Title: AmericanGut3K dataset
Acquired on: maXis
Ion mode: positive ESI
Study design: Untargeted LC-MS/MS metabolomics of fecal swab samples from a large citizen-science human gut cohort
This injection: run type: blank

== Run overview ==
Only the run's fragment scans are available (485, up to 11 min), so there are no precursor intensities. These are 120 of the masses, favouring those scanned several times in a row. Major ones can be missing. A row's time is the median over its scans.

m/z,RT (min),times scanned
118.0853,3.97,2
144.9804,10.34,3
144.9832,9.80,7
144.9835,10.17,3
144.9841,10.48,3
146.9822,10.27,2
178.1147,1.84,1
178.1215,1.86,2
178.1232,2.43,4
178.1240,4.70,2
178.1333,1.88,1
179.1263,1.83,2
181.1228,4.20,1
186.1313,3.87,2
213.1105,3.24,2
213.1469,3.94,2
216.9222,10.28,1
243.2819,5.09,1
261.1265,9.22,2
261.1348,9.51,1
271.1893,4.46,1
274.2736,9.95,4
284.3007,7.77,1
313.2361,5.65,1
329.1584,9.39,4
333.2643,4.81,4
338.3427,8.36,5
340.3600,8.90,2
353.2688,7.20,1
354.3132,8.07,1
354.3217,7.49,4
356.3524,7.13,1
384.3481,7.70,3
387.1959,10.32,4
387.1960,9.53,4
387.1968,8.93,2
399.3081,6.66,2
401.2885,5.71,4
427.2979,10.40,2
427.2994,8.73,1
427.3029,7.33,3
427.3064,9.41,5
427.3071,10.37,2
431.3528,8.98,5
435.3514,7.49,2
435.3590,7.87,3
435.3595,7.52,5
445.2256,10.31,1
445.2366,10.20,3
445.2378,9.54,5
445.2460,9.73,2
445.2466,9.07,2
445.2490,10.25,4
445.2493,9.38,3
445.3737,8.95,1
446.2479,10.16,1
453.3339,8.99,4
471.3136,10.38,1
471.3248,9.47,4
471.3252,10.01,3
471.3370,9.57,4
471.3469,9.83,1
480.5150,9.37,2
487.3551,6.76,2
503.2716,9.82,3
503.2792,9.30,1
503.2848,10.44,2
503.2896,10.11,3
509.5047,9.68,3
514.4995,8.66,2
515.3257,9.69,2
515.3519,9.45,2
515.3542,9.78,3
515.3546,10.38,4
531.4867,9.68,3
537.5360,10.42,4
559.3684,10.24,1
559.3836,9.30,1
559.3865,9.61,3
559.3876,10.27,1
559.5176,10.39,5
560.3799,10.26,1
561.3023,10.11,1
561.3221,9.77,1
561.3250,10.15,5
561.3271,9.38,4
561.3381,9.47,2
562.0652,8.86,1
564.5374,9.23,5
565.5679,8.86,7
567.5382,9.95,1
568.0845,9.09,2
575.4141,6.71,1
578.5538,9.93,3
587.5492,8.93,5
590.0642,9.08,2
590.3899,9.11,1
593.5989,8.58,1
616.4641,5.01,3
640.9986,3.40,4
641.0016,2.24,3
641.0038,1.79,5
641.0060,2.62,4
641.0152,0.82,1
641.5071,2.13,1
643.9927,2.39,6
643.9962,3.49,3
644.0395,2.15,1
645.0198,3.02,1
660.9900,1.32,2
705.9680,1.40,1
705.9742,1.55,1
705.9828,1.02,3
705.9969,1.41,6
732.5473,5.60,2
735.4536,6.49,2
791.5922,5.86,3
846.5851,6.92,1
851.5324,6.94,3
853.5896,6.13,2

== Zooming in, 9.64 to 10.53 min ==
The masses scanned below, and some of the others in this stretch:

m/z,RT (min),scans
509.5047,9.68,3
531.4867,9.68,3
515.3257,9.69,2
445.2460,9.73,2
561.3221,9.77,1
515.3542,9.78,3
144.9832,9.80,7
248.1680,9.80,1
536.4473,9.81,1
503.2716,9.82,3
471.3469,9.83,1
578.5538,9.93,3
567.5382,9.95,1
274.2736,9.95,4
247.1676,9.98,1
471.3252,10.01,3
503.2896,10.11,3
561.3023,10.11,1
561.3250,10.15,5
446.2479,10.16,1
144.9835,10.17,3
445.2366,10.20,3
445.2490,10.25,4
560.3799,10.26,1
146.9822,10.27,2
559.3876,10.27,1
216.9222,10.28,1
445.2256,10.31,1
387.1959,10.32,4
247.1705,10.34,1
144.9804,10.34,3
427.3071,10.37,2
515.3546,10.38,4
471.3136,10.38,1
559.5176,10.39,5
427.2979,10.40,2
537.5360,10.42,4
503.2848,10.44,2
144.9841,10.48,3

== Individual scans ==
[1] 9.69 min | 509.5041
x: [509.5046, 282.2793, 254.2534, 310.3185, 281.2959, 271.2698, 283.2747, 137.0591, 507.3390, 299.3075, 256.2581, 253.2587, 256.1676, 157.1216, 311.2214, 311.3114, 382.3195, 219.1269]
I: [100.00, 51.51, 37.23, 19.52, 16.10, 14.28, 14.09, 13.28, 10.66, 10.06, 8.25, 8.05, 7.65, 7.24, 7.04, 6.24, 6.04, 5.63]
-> Ion formula probably C32H65N2O2+. A better scan would help confirm this.

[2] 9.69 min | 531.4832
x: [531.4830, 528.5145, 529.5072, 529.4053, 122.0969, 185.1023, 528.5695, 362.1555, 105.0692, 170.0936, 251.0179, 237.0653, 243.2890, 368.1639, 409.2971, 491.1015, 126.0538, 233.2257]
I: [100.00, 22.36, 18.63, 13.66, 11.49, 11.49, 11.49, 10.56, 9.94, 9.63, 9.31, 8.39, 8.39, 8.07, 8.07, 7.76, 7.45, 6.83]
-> Ion formula C32H64N2NaO2+; adduct and structure open. Another ion of the same compound would help confirm this.

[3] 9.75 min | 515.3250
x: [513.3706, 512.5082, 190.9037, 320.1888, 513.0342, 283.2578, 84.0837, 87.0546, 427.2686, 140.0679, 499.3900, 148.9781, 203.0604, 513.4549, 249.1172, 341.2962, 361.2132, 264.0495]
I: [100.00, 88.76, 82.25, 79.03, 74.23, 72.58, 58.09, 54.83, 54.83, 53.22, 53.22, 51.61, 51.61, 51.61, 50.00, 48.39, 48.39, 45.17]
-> Ion formula probably C27H47O9+. A better scan would help confirm this.

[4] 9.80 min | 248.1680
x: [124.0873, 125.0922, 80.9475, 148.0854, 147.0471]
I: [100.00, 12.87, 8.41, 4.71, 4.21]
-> Ion formula probably C12H19N6+. What was isolated is the M+1 isotope of that ion. Estimated probability 0.84.

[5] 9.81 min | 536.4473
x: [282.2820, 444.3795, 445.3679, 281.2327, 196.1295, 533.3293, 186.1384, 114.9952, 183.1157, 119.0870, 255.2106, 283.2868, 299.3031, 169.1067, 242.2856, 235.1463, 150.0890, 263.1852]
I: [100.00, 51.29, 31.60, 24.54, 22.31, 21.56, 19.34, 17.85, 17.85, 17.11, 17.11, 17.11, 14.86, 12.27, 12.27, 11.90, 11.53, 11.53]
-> No annotation.

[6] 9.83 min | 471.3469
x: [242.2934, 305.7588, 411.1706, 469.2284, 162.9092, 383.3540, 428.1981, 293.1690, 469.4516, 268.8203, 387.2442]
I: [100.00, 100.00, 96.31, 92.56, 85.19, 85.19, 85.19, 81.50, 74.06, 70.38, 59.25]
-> Ion formula probably C30H47O4+.

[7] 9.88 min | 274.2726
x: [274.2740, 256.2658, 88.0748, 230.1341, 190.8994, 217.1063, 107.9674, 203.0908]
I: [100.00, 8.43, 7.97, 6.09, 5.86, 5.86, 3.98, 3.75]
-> Ion formula probably C16H36NO2+. A better scan would help confirm this.

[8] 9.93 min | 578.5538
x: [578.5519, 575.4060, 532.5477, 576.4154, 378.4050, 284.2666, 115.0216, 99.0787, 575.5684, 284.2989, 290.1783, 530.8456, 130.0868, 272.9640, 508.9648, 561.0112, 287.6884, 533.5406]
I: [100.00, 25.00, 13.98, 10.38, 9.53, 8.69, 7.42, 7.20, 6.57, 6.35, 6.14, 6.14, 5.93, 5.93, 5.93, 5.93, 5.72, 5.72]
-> Ion formula probably C37H72NO3+. A better scan would help confirm this.

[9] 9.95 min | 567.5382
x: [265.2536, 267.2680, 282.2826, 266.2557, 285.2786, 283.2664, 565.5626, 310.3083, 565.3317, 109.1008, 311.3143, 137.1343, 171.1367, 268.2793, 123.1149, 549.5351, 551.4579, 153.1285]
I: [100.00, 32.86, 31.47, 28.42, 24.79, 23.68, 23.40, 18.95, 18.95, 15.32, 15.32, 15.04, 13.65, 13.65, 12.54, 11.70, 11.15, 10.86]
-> Ion formula probably C36H71O4+. A better scan would help confirm this. Some main peaks are unassigned, so the spectrum may be mixed.

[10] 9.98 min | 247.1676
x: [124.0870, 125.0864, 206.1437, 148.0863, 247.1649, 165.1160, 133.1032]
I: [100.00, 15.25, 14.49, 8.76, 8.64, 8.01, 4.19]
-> Ion formula probably C16H23O2+. A better scan would help confirm this. Estimated probability 0.66.

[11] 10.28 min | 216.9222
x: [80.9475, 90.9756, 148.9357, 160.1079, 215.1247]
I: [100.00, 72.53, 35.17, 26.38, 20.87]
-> Reads as salt cluster ion (C2H2O4ClNa4+). A better scan would help confirm this. Estimated probability 0.95.

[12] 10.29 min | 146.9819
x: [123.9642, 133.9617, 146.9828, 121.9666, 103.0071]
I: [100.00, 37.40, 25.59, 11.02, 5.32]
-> Likely inorganic or metal-containing ion. Estimated probability 0.80.

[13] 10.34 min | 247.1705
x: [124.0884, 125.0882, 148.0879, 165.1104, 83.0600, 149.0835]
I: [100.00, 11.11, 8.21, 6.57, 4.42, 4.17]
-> Ion formula probably C16H23O2+. Estimated probability 0.54.

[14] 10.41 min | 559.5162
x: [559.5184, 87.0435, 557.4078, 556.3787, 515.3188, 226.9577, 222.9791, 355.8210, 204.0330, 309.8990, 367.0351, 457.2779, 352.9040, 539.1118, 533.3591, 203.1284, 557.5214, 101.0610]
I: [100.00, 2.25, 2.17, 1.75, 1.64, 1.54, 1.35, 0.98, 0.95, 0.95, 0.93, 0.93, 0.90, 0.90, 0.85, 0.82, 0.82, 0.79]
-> Ion formula probably C34H68N2NaO2+. Another ion of the same compound would help confirm this.

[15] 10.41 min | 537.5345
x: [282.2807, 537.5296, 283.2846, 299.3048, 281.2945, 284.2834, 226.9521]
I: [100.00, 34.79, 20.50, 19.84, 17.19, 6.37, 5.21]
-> Ion formula probably C34H69N2O2+. A better scan would help confirm this.

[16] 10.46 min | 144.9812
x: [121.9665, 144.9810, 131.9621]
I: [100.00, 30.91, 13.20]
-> Ion formula probably C2H7ClO3P+. Some main peaks are unassigned, so the spectrum may be mixed.

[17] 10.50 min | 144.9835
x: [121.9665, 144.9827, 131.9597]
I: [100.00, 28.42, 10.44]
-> Ion formula probably C5H2N2NaS+. A better scan would help confirm this. Some main peaks are unassigned, so the spectrum may be mixed.

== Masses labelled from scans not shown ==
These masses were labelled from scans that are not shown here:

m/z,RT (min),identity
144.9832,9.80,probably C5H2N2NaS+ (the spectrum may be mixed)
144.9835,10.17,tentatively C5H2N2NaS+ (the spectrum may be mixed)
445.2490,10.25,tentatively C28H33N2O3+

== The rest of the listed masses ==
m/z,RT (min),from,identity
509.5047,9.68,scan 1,tentatively C32H65N2O2+
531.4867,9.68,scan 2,probably C32H64N2NaO2+
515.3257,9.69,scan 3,tentatively C27H47O9+
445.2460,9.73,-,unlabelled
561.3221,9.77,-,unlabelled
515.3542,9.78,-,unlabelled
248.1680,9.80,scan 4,perhaps an isotope peak of C12H19N6+
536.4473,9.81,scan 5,unlabelled
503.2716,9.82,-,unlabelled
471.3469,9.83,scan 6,tentatively C30H47O4+
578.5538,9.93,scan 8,tentatively C37H72NO3+
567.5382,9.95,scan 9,tentatively C36H71O4+ (the spectrum may be mixed)
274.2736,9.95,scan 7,tentatively C16H36NO2+
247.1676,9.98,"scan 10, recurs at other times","tentatively C16H23O2+ (perhaps background, or a peak's tail)"
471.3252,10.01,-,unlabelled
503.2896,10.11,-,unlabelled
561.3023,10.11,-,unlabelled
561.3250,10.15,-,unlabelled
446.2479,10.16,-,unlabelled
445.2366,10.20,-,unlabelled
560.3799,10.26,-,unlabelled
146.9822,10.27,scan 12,probably an inorganic or metal-containing ion
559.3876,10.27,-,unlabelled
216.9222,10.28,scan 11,probably a salt cluster ion
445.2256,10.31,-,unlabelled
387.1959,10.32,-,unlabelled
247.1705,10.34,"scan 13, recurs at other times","tentatively C16H23O2+ (perhaps background, or a peak's tail)"
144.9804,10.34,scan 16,tentatively C2H7ClO3P+ (the spectrum may be mixed)
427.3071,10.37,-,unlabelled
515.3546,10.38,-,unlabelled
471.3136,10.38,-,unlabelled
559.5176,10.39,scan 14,tentatively C34H68N2NaO2+
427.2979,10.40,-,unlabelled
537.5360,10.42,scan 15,tentatively C34H69N2O2+
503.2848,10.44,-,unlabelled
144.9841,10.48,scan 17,tentatively C5H2N2NaS+ (the spectrum may be mixed)